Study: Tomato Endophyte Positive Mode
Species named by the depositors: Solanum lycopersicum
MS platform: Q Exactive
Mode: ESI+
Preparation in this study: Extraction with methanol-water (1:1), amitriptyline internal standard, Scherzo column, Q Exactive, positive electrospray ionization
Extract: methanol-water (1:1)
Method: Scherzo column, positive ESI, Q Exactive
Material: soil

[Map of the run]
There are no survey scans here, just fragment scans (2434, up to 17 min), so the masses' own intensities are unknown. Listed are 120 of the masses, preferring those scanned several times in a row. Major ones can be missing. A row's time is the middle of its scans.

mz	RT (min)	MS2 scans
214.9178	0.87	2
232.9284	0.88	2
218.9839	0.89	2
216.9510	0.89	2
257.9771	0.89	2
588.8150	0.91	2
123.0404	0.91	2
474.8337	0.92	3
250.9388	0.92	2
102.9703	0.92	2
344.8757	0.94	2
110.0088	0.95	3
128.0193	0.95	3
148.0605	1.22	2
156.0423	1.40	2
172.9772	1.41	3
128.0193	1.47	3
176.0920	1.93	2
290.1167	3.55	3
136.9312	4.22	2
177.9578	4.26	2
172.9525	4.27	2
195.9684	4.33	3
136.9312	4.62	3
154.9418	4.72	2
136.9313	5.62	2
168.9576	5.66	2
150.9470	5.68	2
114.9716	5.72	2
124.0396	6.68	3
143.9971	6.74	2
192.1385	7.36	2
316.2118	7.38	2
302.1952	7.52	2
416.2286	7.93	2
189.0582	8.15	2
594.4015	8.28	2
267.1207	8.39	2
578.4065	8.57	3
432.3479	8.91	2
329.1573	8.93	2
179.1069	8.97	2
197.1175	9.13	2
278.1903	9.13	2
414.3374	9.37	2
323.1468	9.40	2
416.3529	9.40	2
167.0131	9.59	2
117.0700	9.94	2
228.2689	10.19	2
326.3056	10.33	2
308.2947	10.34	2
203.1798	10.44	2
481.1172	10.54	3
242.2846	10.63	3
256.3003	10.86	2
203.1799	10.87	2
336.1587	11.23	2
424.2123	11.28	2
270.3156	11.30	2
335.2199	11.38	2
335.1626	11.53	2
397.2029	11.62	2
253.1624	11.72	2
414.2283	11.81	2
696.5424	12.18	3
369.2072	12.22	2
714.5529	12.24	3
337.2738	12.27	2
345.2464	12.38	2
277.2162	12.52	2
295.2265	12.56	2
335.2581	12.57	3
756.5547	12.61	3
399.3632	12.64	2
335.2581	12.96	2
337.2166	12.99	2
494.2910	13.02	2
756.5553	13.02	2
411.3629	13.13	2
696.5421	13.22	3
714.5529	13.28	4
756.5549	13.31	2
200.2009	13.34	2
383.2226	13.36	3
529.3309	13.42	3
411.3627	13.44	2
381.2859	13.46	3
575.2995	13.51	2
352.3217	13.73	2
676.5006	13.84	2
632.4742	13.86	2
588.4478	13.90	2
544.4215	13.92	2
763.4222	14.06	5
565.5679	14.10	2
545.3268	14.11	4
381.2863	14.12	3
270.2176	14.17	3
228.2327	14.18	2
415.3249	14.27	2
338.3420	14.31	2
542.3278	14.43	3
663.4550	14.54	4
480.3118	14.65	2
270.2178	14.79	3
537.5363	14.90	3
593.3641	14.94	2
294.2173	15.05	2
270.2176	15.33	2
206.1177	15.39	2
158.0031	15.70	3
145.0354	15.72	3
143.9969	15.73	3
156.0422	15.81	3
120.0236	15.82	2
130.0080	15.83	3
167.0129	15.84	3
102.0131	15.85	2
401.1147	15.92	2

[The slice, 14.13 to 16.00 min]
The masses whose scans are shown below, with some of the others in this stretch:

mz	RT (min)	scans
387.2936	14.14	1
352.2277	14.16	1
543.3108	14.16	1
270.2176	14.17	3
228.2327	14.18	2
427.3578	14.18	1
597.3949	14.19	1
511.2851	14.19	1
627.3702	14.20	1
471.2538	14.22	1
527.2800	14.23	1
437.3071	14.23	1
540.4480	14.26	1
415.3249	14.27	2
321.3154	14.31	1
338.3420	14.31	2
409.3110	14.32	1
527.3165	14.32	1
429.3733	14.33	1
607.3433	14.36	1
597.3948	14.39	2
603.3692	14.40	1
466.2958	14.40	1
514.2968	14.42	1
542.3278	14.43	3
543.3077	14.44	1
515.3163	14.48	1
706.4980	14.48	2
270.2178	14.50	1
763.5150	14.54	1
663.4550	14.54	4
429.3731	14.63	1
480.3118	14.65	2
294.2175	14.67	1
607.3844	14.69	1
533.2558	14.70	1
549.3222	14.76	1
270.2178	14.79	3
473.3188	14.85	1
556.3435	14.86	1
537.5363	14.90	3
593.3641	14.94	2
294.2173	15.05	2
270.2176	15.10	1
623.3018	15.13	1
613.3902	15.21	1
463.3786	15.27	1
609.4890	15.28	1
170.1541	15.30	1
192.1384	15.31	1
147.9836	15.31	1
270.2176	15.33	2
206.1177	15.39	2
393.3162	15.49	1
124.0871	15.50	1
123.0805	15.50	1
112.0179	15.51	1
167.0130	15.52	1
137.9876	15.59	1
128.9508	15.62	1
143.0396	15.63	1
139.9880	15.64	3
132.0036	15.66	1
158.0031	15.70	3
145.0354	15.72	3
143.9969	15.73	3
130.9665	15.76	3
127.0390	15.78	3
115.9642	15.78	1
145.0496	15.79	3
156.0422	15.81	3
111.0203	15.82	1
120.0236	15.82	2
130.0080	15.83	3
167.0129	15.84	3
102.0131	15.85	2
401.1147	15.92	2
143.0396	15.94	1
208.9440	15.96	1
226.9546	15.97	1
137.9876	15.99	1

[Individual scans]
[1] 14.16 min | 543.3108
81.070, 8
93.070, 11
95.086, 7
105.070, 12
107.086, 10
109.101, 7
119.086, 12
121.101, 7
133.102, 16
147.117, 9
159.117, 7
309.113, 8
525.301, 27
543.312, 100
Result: Ion formula probably C35H43O5+. Confidence 0.50.
Annotated peaks:
81.070 C6H9+
93.070 C7H9+
95.086 C7H11+
105.070 C8H9+
107.086 C8H11+
109.101 C8H13+
119.086 C9H11+
121.101 C9H13+
133.102 C10H13+
147.117 C11H15+
159.117 C12H15+
309.113 C19H17O4+
525.301 C35H41O4+ loss of H2O
543.312 C35H43O5+ precursor

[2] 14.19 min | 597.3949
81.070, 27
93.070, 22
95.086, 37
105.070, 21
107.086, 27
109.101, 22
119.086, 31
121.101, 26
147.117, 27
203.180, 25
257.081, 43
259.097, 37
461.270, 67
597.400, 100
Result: Tentative formulas, best first: C40H53O4+, score 0.88. Top candidate: [M+H]+ of C40H52O4. Assuming C40H53O4+: fragment formulas: 461.270 C30H37O4+, 259.097 C15H15O4+, 257.081 C15H13O4+, 203.180 C15H23+, 147.117 C11H15+, 121.101 C9H13+, 119.086 C9H11+, 109.101 C8H13+, 107.086 C8H11+, 105.070 C8H9+, 95.086 C7H11+, 93.070 C7H9+, 81.070 C6H9+.

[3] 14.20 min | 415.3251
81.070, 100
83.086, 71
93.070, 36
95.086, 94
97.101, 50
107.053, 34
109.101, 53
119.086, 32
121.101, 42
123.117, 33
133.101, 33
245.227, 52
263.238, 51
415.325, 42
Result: Tentative formulas, best first: C24H47O3S+, score 0.19. By mass alone: 133.101 C10H13+, 123.117 C9H15+, 121.101 C9H13+, 119.086 C9H11+, 109.101 C8H13+, 97.101 C7H13+, 95.086 C7H11+, 93.070 C7H9+, 83.086 C6H11+, 81.070 C6H9+.

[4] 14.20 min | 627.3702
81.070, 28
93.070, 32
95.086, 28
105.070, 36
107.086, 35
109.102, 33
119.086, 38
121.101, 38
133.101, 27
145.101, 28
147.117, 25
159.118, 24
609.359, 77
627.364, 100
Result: Tentative formulas, best first: C40H51O6+, score 0.67. Top candidate: [M+H]+ of C40H50O6. Assuming C40H51O6+: fragment formulas: 609.359 C40H49O5+, 159.118 C12H15+, 147.117 C11H15+, 145.101 C11H13+, 133.101 C10H13+, 121.101 C9H13+, 119.086 C9H11+, 109.102 C8H13+, 107.086 C8H11+, 105.070 C8H9+, 95.086 C7H11+, 93.070 C7H9+, 81.070 C6H9+. Losses from the precursor: H2O to 609.359.

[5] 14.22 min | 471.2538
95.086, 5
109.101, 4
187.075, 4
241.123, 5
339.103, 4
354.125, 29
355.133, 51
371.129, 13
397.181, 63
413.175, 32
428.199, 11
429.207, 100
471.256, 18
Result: Tentative formulas, best first: C31H35O4+, score 0.75. Assuming C31H35O4+: fragment formulas: 429.207 C28H29O4+, 413.175 C27H25O4+, 397.181 C27H25O3+, 371.129 C24H19O4+, 355.133 C24H19O3+, 241.123 C16H17O2+, 187.075 C12H11O2+, 109.101 C8H13+, 95.086 C7H11+. Losses from the precursor: C3H6 to 429.207.

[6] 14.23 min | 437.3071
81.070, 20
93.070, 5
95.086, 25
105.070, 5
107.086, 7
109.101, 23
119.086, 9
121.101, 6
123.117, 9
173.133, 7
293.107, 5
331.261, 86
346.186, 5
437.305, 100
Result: By mass alone: 173.133 C13H17+, 123.117 C9H15+, 121.101 C9H13+, 119.086 C9H11+, 109.101 C8H13+, 107.086 C8H11+, 105.070 C8H9+, 95.086 C7H11+, 93.070 C7H9+, 81.070 C6H9+.

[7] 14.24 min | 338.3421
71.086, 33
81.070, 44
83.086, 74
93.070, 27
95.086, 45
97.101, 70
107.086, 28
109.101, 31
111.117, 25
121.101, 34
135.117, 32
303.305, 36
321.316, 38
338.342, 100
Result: C22H44NO+; most likely C22H43NO as [M+H]+. No structure assigned. Confidence 0.97.
Annotated peaks:
71.086 C5H11+
81.070 C6H9+
83.086 C6H11+
93.070 C7H9+
95.086 C7H11+
97.101 C7H13+
107.086 C8H11+
109.101 C8H13+
111.117 C8H15+
121.101 C9H13+
135.117 C10H15+
303.305 C22H39+ loss of H2O + NH3
321.316 C22H41O+ loss of NH3
338.342 C22H44NO+ precursor

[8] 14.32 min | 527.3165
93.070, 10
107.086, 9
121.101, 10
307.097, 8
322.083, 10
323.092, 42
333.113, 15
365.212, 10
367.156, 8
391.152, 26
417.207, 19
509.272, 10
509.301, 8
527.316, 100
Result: By mass alone: 121.101 C9H13+, 107.086 C8H11+, 93.070 C7H9+.

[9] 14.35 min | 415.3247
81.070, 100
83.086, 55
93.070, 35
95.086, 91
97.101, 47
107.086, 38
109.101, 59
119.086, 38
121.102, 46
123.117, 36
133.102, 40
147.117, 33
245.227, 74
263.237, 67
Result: Tentative formulas, best first: C24H47O3S+, score 0.36. By mass alone: 147.117 C11H15+, 133.102 C10H13+, 123.117 C9H15+, 121.102 C9H13+, 119.086 C9H11+, 109.101 C8H13+, 107.086 C8H11+, 97.101 C7H13+, 95.086 C7H11+, 93.070 C7H9+, 83.086 C6H11+, 81.070 C6H9+.

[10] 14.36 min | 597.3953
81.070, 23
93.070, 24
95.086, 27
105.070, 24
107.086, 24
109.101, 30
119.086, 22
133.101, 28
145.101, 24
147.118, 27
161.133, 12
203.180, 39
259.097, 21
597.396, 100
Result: Ion formula probably C40H53O4+. Confidence 0.78.
Annotated peaks:
81.070 C6H9+
93.070 C7H9+
95.086 C7H11+
105.070 C8H9+
107.086 C8H11+
109.101 C8H13+
119.086 C9H11+
133.101 C10H13+
145.101 C11H13+
147.118 C11H15+
161.133 C12H17+
203.180 C15H23+
259.097 C15H15O4+
597.396 C40H53O4+ precursor

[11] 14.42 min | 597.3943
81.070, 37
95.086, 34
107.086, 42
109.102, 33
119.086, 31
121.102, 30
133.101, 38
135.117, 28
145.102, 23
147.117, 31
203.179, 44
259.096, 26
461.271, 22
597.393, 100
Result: Ion formula probably C40H53O4+. Confidence 0.78.
Annotated peaks:
81.070 C6H9+
95.086 C7H11+
107.086 C8H11+
109.102 C8H13+
119.086 C9H11+
121.102 C9H13+
133.101 C10H13+
135.117 C10H15+
145.102 C11H13+
147.117 C11H15+
203.179 C15H23+
259.096 C15H15O4+
461.271 C30H37O4+
597.393 C40H53O4+ precursor

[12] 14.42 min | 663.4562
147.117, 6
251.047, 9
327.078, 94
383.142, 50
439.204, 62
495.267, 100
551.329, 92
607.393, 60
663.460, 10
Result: Tentative formulas, best first: C42H64O4P+, score 0.15. Losses from the precursor: C4H8 to 607.393. By mass alone: 147.117 C11H15+.

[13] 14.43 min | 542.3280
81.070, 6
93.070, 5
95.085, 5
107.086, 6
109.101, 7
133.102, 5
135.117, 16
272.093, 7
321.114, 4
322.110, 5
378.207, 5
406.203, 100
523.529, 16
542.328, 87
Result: Tentative formulas, best first: C32H45FNO5+, score 0.29. By mass alone: 135.117 C10H15+, 109.101 C8H13+, 107.086 C8H11+, 81.070 C6H9+.

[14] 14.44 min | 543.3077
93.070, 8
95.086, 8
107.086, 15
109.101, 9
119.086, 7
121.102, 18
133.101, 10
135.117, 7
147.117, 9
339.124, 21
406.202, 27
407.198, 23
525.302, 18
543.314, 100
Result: By mass alone: 147.117 C11H15+, 135.117 C10H15+, 133.101 C10H13+, 121.102 C9H13+, 119.086 C9H11+, 109.101 C8H13+, 107.086 C8H11+, 95.086 C7H11+, 93.070 C7H9+.

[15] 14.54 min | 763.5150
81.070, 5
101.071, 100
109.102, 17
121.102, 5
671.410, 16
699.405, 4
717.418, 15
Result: By mass alone: 121.102 C9H13+, 109.102 C8H13+, 101.071 C4H9N2O+.

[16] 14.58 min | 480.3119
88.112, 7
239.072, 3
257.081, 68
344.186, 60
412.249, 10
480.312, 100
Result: Losses from the precursor: C5H8 to 412.249. By mass alone: 88.112 C5H14N+.

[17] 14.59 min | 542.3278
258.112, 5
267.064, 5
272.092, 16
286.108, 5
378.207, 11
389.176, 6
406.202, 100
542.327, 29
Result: Tentative formulas, best first: C35H44NO4+, score 0.58. Assuming C35H44NO4+: assigned product ions: 406.202 C25H28NO4+, 389.176 C25H25O4+, 378.207 C24H28NO3+, 286.108 C16H16NO4+, 272.092 C15H14NO4+, 267.064 C16H11O4+, 258.112 C15H16NO3+.

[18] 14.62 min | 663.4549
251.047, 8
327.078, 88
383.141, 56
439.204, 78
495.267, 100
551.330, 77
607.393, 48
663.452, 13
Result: Tentative formulas, best first: C42H64O4P+, score 0.53. Top candidate: [M+H]+ of C42H63O4P. Assuming C42H64O4P+: fragments: 607.393 C38H56O4P+, 551.330 C34H48O4P+, 495.267 C30H40O4P+, 439.204 C26H32O4P+, 383.141 C22H24O4P+, 327.078 C18H16O4P+, 251.047 C12H12O4P+. Losses from the precursor: C4H8 to 607.393.

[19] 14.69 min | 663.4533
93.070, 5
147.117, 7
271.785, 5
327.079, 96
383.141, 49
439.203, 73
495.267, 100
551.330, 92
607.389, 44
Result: Tentative formulas, best first: C44H59N2O3+, score 0.08. By mass alone: 147.117 C11H15+, 93.070 C7H9+.

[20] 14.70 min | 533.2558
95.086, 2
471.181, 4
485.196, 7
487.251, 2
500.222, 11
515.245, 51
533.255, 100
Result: C33H33N4O3+; most likely C33H32N4O3 as [M+H]+. No structure assigned. Confidence 0.79. Likely class: Tetrapyrroles and derivatives.
Annotated peaks:
95.086 C7H11+
471.181 C30H23N4O2+
485.196 C31H25N4O2+
487.251 C32H31N4O+ loss of CH2O2
500.222 C32H28N4O2+•
515.245 C33H31N4O2+ loss of H2O
533.255 C33H33N4O3+ precursor

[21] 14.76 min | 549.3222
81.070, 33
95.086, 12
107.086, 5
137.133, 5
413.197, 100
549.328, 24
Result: Tentative formulas, best first: C34H45O6+, score 0.52. Assuming C34H45O6+: fragments: 413.197 C24H29O6+, 137.133 C10H17+, 107.086 C8H11+, 95.086 C7H11+, 81.070 C6H9+.

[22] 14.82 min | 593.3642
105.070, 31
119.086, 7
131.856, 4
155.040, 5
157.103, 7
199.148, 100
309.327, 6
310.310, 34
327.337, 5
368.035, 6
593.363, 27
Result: By mass alone: 119.086 C9H11+, 105.070 C8H9+.

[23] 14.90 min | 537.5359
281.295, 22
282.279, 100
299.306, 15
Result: Likely N-[2-(hexadecanoylamino)ethyl]hexadecanamide, CCCCCCCCCCCCCCCC(=O)NCCNC(=O)CCCCCCCCCCCCCCC or a close isomer (C34H68N2O2, [M+H]+). Confidence 0.73.
Annotated peaks:
281.295 C18H37N2+
282.279 C18H36NO+
299.306 C18H39N2O+

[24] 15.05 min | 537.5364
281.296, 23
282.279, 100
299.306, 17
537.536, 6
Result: Likely N-[2-(hexadecanoylamino)ethyl]hexadecanamide, CCCCCCCCCCCCCCCC(=O)NCCNC(=O)CCCCCCCCCCCCCCC or a close isomer (C34H68N2O2, [M+H]+). Confidence 0.73.
Annotated peaks:
281.296 C18H37N2+
282.279 C18H36NO+
299.306 C18H39N2O+
537.536 C34H69N2O2+ precursor

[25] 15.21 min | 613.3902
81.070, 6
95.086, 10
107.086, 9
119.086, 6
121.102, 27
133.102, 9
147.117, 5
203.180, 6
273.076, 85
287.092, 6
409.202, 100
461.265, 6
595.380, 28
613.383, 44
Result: Tentative formulas, best first: C40H53O5+, score 0.82. Top candidate: [M+H]+ of C40H52O5. Assuming C40H53O5+: fragment formulas: 595.380 C40H51O4+, 409.202 C25H29O5+, 287.092 C16H15O5+, 273.076 C15H13O5+, 203.180 C15H23+, 147.117 C11H15+, 133.102 C10H13+, 121.102 C9H13+, 119.086 C9H11+, 107.086 C8H11+, 95.086 C7H11+, 81.070 C6H9+. Losses from the precursor: H2O to 595.380.

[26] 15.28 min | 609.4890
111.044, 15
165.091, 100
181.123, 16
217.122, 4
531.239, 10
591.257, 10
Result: Ion formula probably C40H65O4+. This scan alone may not settle the call. Confidence 0.90.
Annotated peaks:
111.044 C6H7O2+
165.091 C10H13O2+
181.123 C11H17O2+
217.122 C14H17O2+

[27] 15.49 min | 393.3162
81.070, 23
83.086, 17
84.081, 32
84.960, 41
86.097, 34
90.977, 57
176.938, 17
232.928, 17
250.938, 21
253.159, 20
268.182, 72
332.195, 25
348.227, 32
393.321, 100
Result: By mass alone: 86.097 C5H12N+, 84.081 C5H10N+, 83.086 C6H11+, 81.070 C6H9+. Often a marker: 86.097 (leucine or isoleucine immonium), 84.081 (lysine or pipecolate immonium); isomers are possible.

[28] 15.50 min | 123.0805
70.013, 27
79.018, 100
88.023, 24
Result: C8H11O+; most likely C8H10O as [M+H]+. No structure assigned. Confidence 0.86.
Annotated peaks:
79.018 C5H3O+ loss of C3H8
Ranked candidates for C8H10O [M+H]+:
4-Methylbenzyl alcohol, Cc1ccc(CO)cc1, p=0.26
other, p=0.74

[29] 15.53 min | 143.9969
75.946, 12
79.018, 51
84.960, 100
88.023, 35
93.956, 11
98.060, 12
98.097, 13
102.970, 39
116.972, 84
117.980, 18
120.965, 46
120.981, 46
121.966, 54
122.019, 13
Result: Reads as inorganic or metal-containing ion. Confidence 0.80.

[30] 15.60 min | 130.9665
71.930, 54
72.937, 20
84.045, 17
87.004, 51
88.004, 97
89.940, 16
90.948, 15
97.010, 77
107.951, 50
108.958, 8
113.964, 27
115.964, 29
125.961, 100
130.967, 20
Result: Reads as iron adduct ion (FeC2H5NO2+). Confidence 0.97.

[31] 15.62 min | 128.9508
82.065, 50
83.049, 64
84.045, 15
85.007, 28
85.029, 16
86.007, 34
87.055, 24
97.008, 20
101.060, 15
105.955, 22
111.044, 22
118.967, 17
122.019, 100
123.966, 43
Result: No confident match or formula.

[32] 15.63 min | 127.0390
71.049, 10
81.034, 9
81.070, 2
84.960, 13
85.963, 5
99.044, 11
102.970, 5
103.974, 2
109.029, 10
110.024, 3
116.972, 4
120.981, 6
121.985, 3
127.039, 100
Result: Composition C6H7O3+; not identified further.

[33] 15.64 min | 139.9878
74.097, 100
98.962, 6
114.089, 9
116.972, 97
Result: Reads as inorganic or metal-containing ion. This scan alone may not settle the call. Confidence 0.78.

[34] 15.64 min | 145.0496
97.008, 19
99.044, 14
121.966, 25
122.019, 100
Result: Composition C6H9O4+; not identified further. Some main peaks are unassigned, so the spectrum may be mixed.

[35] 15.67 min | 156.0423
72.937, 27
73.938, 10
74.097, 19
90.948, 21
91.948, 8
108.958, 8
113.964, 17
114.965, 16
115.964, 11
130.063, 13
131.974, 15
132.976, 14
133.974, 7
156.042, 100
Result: Reads as inorganic or metal-containing ion. This scan alone may not settle the call. Confidence 0.78.

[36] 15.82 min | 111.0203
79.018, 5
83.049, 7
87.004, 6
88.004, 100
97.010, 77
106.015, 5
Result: Not annotated.

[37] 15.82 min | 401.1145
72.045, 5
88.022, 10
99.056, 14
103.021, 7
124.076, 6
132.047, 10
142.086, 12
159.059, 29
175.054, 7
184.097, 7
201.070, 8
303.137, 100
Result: Tentatively S-acetylphosphopantotheine, CC(=O)SCCNC(=O)CCNC(=O)C(O)C(C)(C)COP(=O)(O)O or a related isomer (C13H25N2O8PS, [M+H]+). Confidence 0.53.
Annotated peaks:
72.045 C3H6NO+
88.022 C3H6NS+
99.056 C4H7N2O+
103.021 C4H7OS+
124.076 C7H10NO+
132.047 C5H10NOS+
142.086 C7H12NO2+
159.059 C6H11N2OS+
175.054 C6H11N2O2S+
184.097 C9H14NO3+
201.070 C8H13N2O2S+
303.137 C13H23N2O4S+ loss of H3PO4
Ranked candidates for C13H25N2O8PS [M+H]+:
S-acetylphosphopantotheine, CC(=O)SCCNC(=O)CCNC(=O)C(O)C(C)(C)COP(=O)(O)O, p=0.41
other, p=0.59

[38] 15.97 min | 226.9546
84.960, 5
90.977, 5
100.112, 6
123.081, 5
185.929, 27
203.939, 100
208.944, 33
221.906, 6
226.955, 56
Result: Reads as salt cluster ion. Confidence 0.80.

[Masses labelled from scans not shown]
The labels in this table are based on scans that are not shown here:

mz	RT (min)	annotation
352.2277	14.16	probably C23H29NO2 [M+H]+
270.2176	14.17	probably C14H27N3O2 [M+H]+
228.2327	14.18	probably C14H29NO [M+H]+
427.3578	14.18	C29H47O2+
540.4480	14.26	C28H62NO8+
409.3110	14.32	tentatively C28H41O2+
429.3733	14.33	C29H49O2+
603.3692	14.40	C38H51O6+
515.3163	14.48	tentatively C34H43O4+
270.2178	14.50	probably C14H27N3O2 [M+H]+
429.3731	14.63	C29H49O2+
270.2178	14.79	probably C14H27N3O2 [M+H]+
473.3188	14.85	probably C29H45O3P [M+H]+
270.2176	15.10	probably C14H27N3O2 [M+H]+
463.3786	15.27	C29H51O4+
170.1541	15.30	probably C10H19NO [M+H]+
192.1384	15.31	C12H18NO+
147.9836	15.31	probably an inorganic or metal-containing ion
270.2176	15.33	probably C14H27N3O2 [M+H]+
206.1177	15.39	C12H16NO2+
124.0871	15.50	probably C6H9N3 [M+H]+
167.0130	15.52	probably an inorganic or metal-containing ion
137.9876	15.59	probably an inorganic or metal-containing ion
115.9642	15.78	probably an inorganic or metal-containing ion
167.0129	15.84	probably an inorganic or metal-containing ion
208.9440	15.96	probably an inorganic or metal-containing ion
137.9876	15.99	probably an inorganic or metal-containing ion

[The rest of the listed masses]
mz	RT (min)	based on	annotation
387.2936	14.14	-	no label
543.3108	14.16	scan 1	tentatively C35H43O5+
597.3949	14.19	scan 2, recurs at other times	no label (perhaps background, or a peak's tail)
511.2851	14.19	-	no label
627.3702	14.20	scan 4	no label
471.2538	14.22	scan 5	no label
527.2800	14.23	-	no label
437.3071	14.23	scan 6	no label
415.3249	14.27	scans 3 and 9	no label
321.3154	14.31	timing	probably [M+H-NH3]+ of the molecule that gives 338.3420 (C22H43NO)
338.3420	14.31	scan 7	probably C22H43NO [M+H]+
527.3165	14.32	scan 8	no label
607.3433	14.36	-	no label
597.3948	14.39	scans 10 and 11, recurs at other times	tentatively C40H53O4+ (perhaps background, or a peak's tail)
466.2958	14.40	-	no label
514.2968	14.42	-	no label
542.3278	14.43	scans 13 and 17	no label
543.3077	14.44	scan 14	no label
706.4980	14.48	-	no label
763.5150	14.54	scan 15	no label
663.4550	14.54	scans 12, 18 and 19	no label
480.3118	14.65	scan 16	no label
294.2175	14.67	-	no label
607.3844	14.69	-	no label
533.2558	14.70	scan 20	probably C33H32N4O3 [M+H]+
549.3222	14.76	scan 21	no label
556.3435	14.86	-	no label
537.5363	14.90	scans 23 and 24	likely N-[2-(hexadecanoylamino)ethyl]hexadecanamide or an isomer, C34H68N2O2 [M+H]+, usually a lab contaminant
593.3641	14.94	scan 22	no label
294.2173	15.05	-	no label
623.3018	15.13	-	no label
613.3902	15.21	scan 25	no label
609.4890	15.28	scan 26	tentatively C40H65O4+
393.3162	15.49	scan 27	no label
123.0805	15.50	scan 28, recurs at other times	probably C8H10O [M+H]+ (perhaps background, or a peak's tail)
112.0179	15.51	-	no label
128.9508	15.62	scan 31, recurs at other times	no label (perhaps background, or a peak's tail)
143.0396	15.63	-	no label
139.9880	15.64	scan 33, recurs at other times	probably an inorganic or metal-containing ion (perhaps background, or a peak's tail)
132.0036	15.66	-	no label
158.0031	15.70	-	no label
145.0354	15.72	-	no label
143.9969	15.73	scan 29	probably an inorganic or metal-containing ion
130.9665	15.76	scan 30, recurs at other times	probably an iron adduct ion (perhaps background, or a peak's tail)
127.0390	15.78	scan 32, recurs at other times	probably C6H7O3+ (perhaps background, or a peak's tail)
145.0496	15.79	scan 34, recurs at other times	probably C6H9O4+ (the spectrum may be mixed) (perhaps background, or a peak's tail)
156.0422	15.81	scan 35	probably an inorganic or metal-containing ion
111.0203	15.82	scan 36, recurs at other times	no label (perhaps background, or a peak's tail)
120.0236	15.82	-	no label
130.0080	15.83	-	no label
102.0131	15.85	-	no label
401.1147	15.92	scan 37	tentatively S-acetylphosphopantotheine or an isomer, C13H25N2O8PS [M+H]+
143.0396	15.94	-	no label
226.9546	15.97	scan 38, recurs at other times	probably a salt cluster ion (perhaps background, or a peak's tail)

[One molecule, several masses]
- At 14.31 min, 2 masses probably come from one molecule, C22H43NO: 338.3420 [M+H]+ and 321.3154 [M+H-NH3]+.